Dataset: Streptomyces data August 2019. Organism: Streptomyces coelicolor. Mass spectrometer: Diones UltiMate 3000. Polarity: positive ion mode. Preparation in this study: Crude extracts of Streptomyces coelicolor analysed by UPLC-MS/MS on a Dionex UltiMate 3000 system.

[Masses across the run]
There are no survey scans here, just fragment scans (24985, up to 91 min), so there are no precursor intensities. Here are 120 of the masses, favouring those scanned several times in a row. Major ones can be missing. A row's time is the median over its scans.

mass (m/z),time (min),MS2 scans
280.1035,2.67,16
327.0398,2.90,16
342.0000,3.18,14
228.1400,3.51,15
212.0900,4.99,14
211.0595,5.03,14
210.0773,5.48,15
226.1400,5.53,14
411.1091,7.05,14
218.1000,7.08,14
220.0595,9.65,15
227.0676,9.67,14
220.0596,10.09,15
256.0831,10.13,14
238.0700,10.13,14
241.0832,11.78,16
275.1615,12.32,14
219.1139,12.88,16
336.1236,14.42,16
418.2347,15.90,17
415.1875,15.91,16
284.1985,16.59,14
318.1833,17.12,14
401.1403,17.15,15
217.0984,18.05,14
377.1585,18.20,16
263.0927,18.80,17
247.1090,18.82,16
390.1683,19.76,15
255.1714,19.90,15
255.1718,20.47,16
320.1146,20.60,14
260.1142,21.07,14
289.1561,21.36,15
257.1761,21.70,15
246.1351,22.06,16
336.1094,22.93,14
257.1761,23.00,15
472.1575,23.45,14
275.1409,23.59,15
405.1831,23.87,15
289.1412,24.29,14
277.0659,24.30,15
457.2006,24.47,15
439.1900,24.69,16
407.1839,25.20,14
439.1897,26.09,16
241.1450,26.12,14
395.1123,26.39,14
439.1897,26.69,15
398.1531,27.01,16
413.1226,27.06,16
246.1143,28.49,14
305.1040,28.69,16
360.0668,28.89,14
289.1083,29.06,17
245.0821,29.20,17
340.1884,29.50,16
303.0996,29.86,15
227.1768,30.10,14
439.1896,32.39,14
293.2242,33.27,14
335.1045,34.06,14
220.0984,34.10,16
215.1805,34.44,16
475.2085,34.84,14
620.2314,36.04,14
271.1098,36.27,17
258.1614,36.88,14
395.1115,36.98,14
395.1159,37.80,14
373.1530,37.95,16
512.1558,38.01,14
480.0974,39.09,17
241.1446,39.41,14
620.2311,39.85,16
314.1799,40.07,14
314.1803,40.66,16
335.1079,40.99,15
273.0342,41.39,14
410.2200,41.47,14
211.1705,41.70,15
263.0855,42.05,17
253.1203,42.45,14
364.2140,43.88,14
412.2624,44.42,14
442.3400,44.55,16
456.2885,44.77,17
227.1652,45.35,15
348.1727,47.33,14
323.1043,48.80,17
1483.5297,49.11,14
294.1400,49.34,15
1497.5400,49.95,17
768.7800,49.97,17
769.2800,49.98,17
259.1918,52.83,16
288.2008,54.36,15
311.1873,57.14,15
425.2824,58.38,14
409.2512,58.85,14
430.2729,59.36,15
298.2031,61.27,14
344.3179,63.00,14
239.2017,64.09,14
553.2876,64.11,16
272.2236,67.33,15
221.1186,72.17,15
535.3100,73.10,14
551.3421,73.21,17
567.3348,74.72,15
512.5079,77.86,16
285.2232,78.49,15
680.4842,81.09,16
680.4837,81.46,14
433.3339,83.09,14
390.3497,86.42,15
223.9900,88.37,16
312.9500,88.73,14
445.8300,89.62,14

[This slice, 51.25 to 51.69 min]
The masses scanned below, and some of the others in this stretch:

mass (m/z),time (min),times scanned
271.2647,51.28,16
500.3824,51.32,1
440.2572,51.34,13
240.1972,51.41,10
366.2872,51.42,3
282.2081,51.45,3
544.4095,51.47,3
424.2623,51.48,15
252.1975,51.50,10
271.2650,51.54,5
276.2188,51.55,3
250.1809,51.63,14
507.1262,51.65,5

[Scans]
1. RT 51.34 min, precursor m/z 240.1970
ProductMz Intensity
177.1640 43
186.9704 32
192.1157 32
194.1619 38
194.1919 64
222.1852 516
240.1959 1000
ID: Composition C14H26NO2+; not identified further. (p = 1.00).
Peak assignments:
177.1640: C13H21+
194.1919: C13H24N+
222.1852: C14H24NO+
240.1959: C14H26NO2+ precursor

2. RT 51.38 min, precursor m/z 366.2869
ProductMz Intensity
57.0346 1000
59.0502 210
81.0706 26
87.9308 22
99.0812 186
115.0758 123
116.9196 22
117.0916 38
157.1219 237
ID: Likely formula C18H36O6 ([M+NH4]+, ion C18H40NO6+). (p = 0.99).
Peak assignments:
57.0346: C3H5O+
59.0502: C3H7O+
99.0812: C6H11O+
115.0758: C6H11O2+
157.1219: C9H17O2+
Chance of each structure for C18H36O6 [M+NH4]+:
C=CCOCC(C)OCC(C)OCC(C)OCC(C)OCC(C)O (0.38)
C=CCOC(C)COC(C)COC(C)COC(C)COC(C)CO (0.17)
CC1COC(C)COC(C)COC(C)COC(C)COC(C)CO1 (0.16)
none of these (0.29)

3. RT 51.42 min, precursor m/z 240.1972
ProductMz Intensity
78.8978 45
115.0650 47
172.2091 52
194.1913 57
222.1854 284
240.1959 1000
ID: Composition C14H26NO2+; not identified further. (p = 0.99).
Peak assignments:
194.1913: C13H24N+
222.1854: C14H24NO+
240.1959: C14H26NO2+ precursor

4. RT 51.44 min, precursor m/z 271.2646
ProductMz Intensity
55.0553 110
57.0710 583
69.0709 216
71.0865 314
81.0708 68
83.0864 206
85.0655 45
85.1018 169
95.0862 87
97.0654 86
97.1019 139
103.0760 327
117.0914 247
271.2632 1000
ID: Likely formula C17H34O2 ([M+H]+, ion C17H35O2+). (p = 0.99). Likely class: Fatty Acyls.
Peak assignments:
55.0553: C4H7+
57.0710: C4H9+
69.0709: C5H9+
71.0865: C5H11+
81.0708: C6H9+
83.0864: C6H11+
85.0655: C5H9O+
85.1018: C6H13+
95.0862: C7H11+
97.0654: C6H9O+
97.1019: C7H13+
103.0760: C5H11O2+
117.0914: C6H13O2+
271.2632: C17H35O2+ precursor
Chance of each structure for C17H34O2 [M+H]+:
Methyl hexadecanoate, CCCCCCCCCCCCCCCC(=O)OC (0.38)
none of these (0.62)

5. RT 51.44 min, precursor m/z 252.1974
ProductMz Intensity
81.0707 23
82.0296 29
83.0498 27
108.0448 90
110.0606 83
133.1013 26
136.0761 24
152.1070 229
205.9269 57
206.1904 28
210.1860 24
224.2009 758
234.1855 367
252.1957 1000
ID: Composition C15H26NO2+; not identified further. (p = 1.00).
Peak assignments:
108.0448: C6H6NO+
110.0606: C6H8NO+
152.1070: C9H14NO+
224.2009: C14H26NO+
234.1855: C15H24NO+
252.1957: C15H26NO2+ precursor

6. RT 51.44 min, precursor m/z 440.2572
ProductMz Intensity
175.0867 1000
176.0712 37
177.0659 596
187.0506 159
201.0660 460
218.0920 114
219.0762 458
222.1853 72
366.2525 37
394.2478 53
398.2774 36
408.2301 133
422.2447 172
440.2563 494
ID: Ion formula probably C25H34N3O4+. (p = 0.82).
Peak assignments:
175.0867: C10H11N2O+
177.0659: C9H9N2O2+
187.0506: C10H7N2O2+
201.0660: C11H9N2O2+
218.0920: C11H12N3O2+
219.0762: C11H11N2O3+
222.1853: C14H24NO+
394.2478: C24H32N3O2+
408.2301: C24H30N3O3+
422.2447: C25H32N3O3+
440.2563: C25H34N3O4+ precursor

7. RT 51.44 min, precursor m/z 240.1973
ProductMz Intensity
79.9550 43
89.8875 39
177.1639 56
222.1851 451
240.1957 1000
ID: Composition C14H26NO2+; not identified further. (p = 0.97).
Peak assignments:
177.1639: C13H21+
222.1851: C14H24NO+
240.1957: C14H26NO2+ precursor

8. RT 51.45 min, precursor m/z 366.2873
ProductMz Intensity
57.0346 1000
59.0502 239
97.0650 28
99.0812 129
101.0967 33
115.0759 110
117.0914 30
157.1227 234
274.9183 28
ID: Likely formula C18H36O6 ([M+NH4]+, ion C18H40NO6+). (p = 0.99).
Peak assignments:
57.0346: C3H5O+
59.0502: C3H7O+
99.0812: C6H11O+
115.0759: C6H11O2+
157.1227: C9H17O2+
Chance of each structure for C18H36O6 [M+NH4]+:
C=CCOCC(C)OCC(C)OCC(C)OCC(C)OCC(C)O (0.38)
C=CCOC(C)COC(C)COC(C)COC(C)COC(C)CO (0.17)
CC1COC(C)COC(C)COC(C)COC(C)COC(C)CO1 (0.16)
none of these (0.29)

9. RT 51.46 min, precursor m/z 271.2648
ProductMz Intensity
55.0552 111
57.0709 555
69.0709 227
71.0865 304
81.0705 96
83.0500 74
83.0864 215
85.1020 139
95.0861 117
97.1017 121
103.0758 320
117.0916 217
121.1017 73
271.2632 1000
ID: Likely formula C17H34O2 ([M+H]+, ion C17H35O2+). (p = 0.99). Likely class: Fatty Acyls.
Peak assignments:
55.0552: C4H7+
57.0709: C4H9+
69.0709: C5H9+
71.0865: C5H11+
81.0705: C6H9+
83.0500: C5H7O+
83.0864: C6H11+
85.1020: C6H13+
95.0861: C7H11+
97.1017: C7H13+
103.0758: C5H11O2+
117.0916: C6H13O2+
121.1017: C9H13+
271.2632: C17H35O2+ precursor
Chance of each structure for C17H34O2 [M+H]+:
Methyl hexadecanoate, CCCCCCCCCCCCCCCC(=O)OC (0.38)
none of these (0.62)

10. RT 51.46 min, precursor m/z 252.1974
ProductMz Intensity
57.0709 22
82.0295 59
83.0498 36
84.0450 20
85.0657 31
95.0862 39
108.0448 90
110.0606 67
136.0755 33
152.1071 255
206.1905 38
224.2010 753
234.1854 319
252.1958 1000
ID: Composition C15H26NO2+; not identified further. (p = 1.00).
Peak assignments:
82.0295: C4H4NO+
83.0498: C5H7O+
85.0657: C5H9O+
95.0862: C7H11+
108.0448: C6H6NO+
110.0606: C6H8NO+
136.0755: C8H10NO+
152.1071: C9H14NO+
206.1905: C14H24N+
224.2010: C14H26NO+
234.1854: C15H24NO+
252.1958: C15H26NO2+ precursor

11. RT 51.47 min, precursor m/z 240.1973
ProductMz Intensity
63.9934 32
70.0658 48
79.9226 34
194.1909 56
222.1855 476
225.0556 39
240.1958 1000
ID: Composition C14H26NO2+; not identified further. (p = 1.00).
Peak assignments:
70.0658: C4H8N+
194.1909: C13H24N+
222.1855: C14H24NO+
240.1958: C14H26NO2+ precursor

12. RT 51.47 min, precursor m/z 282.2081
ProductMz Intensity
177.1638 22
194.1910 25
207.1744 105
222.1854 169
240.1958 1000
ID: Ion formula probably C16H28NO3+. (p = 0.79).
Peak assignments:
207.1744: C14H23O+
222.1854: C14H24NO+
240.1958: C14H26NO2+

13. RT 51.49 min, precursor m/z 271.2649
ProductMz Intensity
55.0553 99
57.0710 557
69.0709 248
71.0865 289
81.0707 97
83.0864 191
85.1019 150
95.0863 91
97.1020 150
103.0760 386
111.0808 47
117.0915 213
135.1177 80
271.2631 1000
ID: Likely formula C17H34O2 ([M+H]+, ion C17H35O2+). (p = 0.99). Likely class: Fatty Acyls.
Peak assignments:
55.0553: C4H7+
57.0710: C4H9+
69.0709: C5H9+
71.0865: C5H11+
81.0707: C6H9+
83.0864: C6H11+
85.1019: C6H13+
95.0863: C7H11+
97.1020: C7H13+
103.0760: C5H11O2+
111.0808: C7H11O+
117.0915: C6H13O2+
135.1177: C10H15+
271.2631: C17H35O2+ precursor
Chance of each structure for C17H34O2 [M+H]+:
Methyl hexadecanoate, CCCCCCCCCCCCCCCC(=O)OC (0.38)
none of these (0.62)

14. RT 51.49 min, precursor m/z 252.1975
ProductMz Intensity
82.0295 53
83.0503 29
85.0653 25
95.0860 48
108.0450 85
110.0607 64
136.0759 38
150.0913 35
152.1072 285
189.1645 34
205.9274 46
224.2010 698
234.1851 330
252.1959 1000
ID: Composition C15H26NO2+; not identified further. (p = 0.99).
Peak assignments:
82.0295: C4H4NO+
83.0503: C5H7O+
95.0860: C7H11+
108.0450: C6H6NO+
110.0607: C6H8NO+
136.0759: C8H10NO+
150.0913: C9H12NO+
152.1072: C9H14NO+
189.1645: C14H21+
224.2010: C14H26NO+
234.1851: C15H24NO+
252.1959: C15H26NO2+ precursor

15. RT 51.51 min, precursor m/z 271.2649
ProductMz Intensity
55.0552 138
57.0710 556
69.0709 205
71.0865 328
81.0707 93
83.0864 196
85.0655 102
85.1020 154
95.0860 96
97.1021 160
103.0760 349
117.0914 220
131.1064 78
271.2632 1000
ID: Likely formula C17H34O2 ([M+H]+, ion C17H35O2+). (p = 0.99). Likely class: Fatty Acyls.
Peak assignments:
55.0552: C4H7+
57.0710: C4H9+
69.0709: C5H9+
71.0865: C5H11+
81.0707: C6H9+
83.0864: C6H11+
85.0655: C5H9O+
85.1020: C6H13+
95.0860: C7H11+
97.1021: C7H13+
103.0760: C5H11O2+
117.0914: C6H13O2+
131.1064: C7H15O2+
271.2632: C17H35O2+ precursor
Chance of each structure for C17H34O2 [M+H]+:
Methyl hexadecanoate, CCCCCCCCCCCCCCCC(=O)OC (0.38)
none of these (0.62)

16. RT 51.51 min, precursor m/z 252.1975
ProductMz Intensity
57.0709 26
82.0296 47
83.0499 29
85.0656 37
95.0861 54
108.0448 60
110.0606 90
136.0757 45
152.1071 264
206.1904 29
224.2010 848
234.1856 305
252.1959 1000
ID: Composition C15H26NO2+; not identified further. (p = 0.99).
Peak assignments:
82.0296: C4H4NO+
85.0656: C5H9O+
95.0861: C7H11+
108.0448: C6H6NO+
110.0606: C6H8NO+
136.0757: C8H10NO+
152.1071: C9H14NO+
224.2010: C14H26NO+
234.1856: C15H24NO+
252.1959: C15H26NO2+ precursor

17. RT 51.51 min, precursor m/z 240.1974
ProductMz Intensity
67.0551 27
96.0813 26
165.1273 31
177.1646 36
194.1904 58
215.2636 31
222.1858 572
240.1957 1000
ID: Composition C14H26NO2+; not identified further. (p = 1.00).
Peak assignments:
67.0551: C5H7+
96.0813: C6H10N+
165.1273: C11H17O+
177.1646: C13H21+
194.1904: C13H24N+
222.1858: C14H24NO+
240.1957: C14H26NO2+ precursor

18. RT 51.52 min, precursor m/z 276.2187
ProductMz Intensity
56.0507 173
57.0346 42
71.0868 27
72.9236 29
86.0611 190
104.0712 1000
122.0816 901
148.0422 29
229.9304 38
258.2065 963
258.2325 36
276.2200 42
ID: Likely formula C14H29NO4 ([M+H]+, ion C14H30NO4+). (p = 1.00).
Peak assignments:
57.0346: C3H5O+
86.0611: C4H8NO+
104.0712: C4H10NO2+
122.0816: C4H12NO3+
258.2065: C14H28NO3+
276.2200: C14H30NO4+ precursor
Chance of each structure for C14H29NO4 [M+H]+:
N-[1,3-dihydroxy-2-(hydroxymethyl)propan-2-yl]decanamide, CCCCCCCCCC(=O)NC(CO)(CO)CO (0.15)
CCCCCCCCCC(=O)OCC(N)(CO)CO (in silico) (0.08)
[bis(2-hydroxyethyl)amino] decanoate, CCCCCCCCCC(=O)ON(CCO)CCO (0.05)
none of these (0.72)

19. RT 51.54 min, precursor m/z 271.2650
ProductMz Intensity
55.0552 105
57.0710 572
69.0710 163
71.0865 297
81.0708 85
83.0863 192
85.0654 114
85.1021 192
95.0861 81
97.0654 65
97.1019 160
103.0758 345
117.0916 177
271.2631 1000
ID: Likely formula C17H34O2 ([M+H]+, ion C17H35O2+). (p = 0.99). Likely class: Fatty Acyls.
Peak assignments:
55.0552: C4H7+
57.0710: C4H9+
69.0710: C5H9+
71.0865: C5H11+
81.0708: C6H9+
83.0863: C6H11+
85.0654: C5H9O+
85.1021: C6H13+
95.0861: C7H11+
97.0654: C6H9O+
97.1019: C7H13+
103.0758: C5H11O2+
117.0916: C6H13O2+
271.2631: C17H35O2+ precursor
Chance of each structure for C17H34O2 [M+H]+:
Methyl hexadecanoate, CCCCCCCCCCCCCCCC(=O)OC (0.38)
none of these (0.62)

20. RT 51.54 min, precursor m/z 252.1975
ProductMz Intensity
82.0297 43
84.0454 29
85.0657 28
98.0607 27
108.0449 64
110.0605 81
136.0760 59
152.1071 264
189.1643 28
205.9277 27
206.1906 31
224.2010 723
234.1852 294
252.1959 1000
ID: Composition C15H26NO2+; not identified further. (p = 1.00).
Peak assignments:
82.0297: C4H4NO+
108.0449: C6H6NO+
110.0605: C6H8NO+
136.0760: C8H10NO+
152.1071: C9H14NO+
206.1906: C14H24N+
224.2010: C14H26NO+
234.1852: C15H24NO+
252.1959: C15H26NO2+ precursor

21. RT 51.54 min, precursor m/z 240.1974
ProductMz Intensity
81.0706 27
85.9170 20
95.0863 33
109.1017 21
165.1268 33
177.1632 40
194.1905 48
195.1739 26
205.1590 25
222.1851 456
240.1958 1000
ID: Likely formula C14H25NO2 ([M+H]+, ion C14H26NO2+). (p = 0.74).
Peak assignments:
81.0706: C6H9+
95.0863: C7H11+
109.1017: C8H13+
177.1632: C13H21+
194.1905: C13H24N+
195.1739: C13H23O+
205.1590: C14H21O+
222.1851: C14H24NO+
240.1958: C14H26NO2+ precursor

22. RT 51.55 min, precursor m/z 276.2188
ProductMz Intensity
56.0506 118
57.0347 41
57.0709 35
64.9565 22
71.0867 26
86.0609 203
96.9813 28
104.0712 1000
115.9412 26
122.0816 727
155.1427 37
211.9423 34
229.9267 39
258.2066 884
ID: Likely formula C14H29NO4 ([M+H]+, ion C14H30NO4+). (p = 1.00).
Peak assignments:
86.0609: C4H8NO+
104.0712: C4H10NO2+
122.0816: C4H12NO3+
258.2066: C14H28NO3+
Chance of each structure for C14H29NO4 [M+H]+:
N-[1,3-dihydroxy-2-(hydroxymethyl)propan-2-yl]decanamide, CCCCCCCCCC(=O)NC(CO)(CO)CO (0.15)
CCCCCCCCCC(=O)OCC(N)(CO)CO (in silico) (0.08)
[bis(2-hydroxyethyl)amino] decanoate, CCCCCCCCCC(=O)ON(CCO)CCO (0.05)
none of these (0.72)

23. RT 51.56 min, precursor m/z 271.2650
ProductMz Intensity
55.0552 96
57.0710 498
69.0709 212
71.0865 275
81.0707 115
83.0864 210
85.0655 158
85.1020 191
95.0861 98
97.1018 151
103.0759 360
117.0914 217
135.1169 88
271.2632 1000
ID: Likely formula C17H34O2 ([M+H]+, ion C17H35O2+). (p = 0.99). Likely class: Fatty Acyls.
Peak assignments:
55.0552: C4H7+
57.0710: C4H9+
69.0709: C5H9+
71.0865: C5H11+
81.0707: C6H9+
83.0864: C6H11+
85.0655: C5H9O+
85.1020: C6H13+
95.0861: C7H11+
97.1018: C7H13+
103.0759: C5H11O2+
117.0914: C6H13O2+
135.1169: C10H15+
271.2632: C17H35O2+ precursor
Chance of each structure for C17H34O2 [M+H]+:
Methyl hexadecanoate, CCCCCCCCCCCCCCCC(=O)OC (0.38)
none of these (0.62)

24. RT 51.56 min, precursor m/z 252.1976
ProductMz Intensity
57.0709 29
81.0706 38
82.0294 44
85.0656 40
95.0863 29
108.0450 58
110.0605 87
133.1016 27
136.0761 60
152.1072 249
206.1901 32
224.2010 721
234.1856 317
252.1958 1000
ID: Composition C15H26NO2+; not identified further. (p = 1.00).
Peak assignments:
57.0709: C4H9+
81.0706: C6H9+
82.0294: C4H4NO+
85.0656: C5H9O+
108.0450: C6H6NO+
110.0605: C6H8NO+
136.0761: C8H10NO+
152.1072: C9H14NO+
206.1901: C14H24N+
224.2010: C14H26NO+
234.1856: C15H24NO+
252.1958: C15H26NO2+ precursor

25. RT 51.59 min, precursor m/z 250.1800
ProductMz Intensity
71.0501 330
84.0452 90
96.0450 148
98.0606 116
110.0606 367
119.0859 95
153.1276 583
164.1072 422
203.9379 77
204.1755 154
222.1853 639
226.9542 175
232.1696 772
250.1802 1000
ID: Ion formula probably C15H24NO2+. (p = 0.80).
Peak assignments:
71.0501: C4H7O+
84.0452: C4H6NO+
96.0450: C5H6NO+
98.0606: C5H8NO+
110.0606: C6H8NO+
119.0859: C9H11+
153.1276: C10H17O+
164.1072: C10H14NO+
204.1755: C14H22N+
222.1853: C14H24NO+
232.1696: C15H22NO+
250.1802: C15H24NO2+ precursor

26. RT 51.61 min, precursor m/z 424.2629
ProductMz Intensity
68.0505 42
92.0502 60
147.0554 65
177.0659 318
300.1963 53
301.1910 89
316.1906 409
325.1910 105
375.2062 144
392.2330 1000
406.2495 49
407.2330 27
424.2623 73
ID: Likely formula C25H33N3O3 ([M+H]+, ion C25H34N3O3+). This scan alone may not settle the call. (p = 0.85).
Peak assignments:
68.0505: C4H6N+
92.0502: C6H6N+
147.0554: C8H7N2O+
177.0659: C9H9N2O2+
300.1963: C19H26NO2+
301.1910: C18H25N2O2+
316.1906: C19H26NO3+
325.1910: C20H25N2O2+
375.2062: C24H27N2O2+
392.2330: C24H30N3O2+
406.2495: C25H32N3O2+
424.2623: C25H34N3O3+ precursor
Chance of each structure for C25H33N3O3 [M+H]+:
COC1=CC(c2ccc[nH]2)=NC1=Cc1ccc(CCCCCCCCCCC(=O)O)[nH]1 (0.42)
none of these (0.58)

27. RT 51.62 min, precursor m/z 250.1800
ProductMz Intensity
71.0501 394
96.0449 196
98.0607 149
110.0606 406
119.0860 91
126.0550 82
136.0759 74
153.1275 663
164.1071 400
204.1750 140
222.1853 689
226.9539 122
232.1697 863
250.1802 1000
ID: Ion formula probably C15H24NO2+. (p = 0.80).
Peak assignments:
71.0501: C4H7O+
96.0449: C5H6NO+
98.0607: C5H8NO+
110.0606: C6H8NO+
119.0860: C9H11+
126.0550: C6H8NO2+
136.0759: C8H10NO+
153.1275: C10H17O+
164.1071: C10H14NO+
204.1750: C14H22N+
222.1853: C14H24NO+
232.1697: C15H22NO+
250.1802: C15H24NO2+ precursor

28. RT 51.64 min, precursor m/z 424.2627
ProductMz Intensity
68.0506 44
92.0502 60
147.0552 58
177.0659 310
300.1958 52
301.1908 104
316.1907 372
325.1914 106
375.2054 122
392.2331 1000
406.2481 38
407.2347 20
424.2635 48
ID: Likely formula C25H33N3O3 ([M+H]+, ion C25H34N3O3+). This scan alone may not settle the call. (p = 0.87).
Peak assignments:
68.0506: C4H6N+
92.0502: C6H6N+
147.0552: C8H7N2O+
177.0659: C9H9N2O2+
300.1958: C19H26NO2+
301.1908: C18H25N2O2+
316.1907: C19H26NO3+
325.1914: C20H25N2O2+
392.2331: C24H30N3O2+
424.2635: C25H34N3O3+ precursor
Chance of each structure for C25H33N3O3 [M+H]+:
COC1=CC(c2ccc[nH]2)=NC1=Cc1ccc(CCCCCCCCCCC(=O)O)[nH]1 (0.46)
none of these (0.54)

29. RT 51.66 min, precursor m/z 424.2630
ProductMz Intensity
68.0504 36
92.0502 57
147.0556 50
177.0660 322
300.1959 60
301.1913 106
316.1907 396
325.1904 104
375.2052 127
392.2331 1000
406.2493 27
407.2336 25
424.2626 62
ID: Likely formula C25H33N3O3 ([M+H]+, ion C25H34N3O3+). This scan alone may not settle the call. (p = 0.84).
Peak assignments:
92.0502: C6H6N+
147.0556: C8H7N2O+
177.0660: C9H9N2O2+
300.1959: C19H26NO2+
301.1913: C18H25N2O2+
316.1907: C19H26NO3+
325.1904: C20H25N2O2+
392.2331: C24H30N3O2+
424.2626: C25H34N3O3+ precursor
Chance of each structure for C25H33N3O3 [M+H]+:
COC1=CC(c2ccc[nH]2)=NC1=Cc1ccc(CCCCCCCCCCC(=O)O)[nH]1 (0.42)
none of these (0.58)

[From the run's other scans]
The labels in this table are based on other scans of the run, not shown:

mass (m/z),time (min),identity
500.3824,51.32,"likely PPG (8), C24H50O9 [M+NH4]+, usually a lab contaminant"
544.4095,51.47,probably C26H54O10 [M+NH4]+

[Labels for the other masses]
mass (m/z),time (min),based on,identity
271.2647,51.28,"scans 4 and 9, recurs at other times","probably C17H34O2 [M+H]+ (perhaps background, or a peak's tail)"
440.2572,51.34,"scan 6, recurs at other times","tentatively C25H34N3O4+ (perhaps background, or a peak's tail)"
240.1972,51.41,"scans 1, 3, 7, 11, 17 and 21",probably C14H25NO2 [M+H]+
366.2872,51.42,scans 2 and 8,probably C18H36O6 [M+NH4]+
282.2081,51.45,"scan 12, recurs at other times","tentatively C16H28NO3+ (perhaps background, or a peak's tail)"
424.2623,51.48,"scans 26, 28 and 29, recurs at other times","probably C25H33N3O3 [M+H]+ (perhaps background, or a peak's tail)"
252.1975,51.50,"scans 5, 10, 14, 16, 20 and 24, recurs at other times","C15H26NO2+ (perhaps background, or a peak's tail)"
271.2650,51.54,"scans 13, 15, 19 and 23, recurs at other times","probably C17H34O2 [M+H]+ (perhaps background, or a peak's tail)"
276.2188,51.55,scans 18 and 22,probably C14H29NO4 [M+H]+
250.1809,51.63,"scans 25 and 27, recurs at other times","tentatively C15H24NO2+ (perhaps background, or a peak's tail)"
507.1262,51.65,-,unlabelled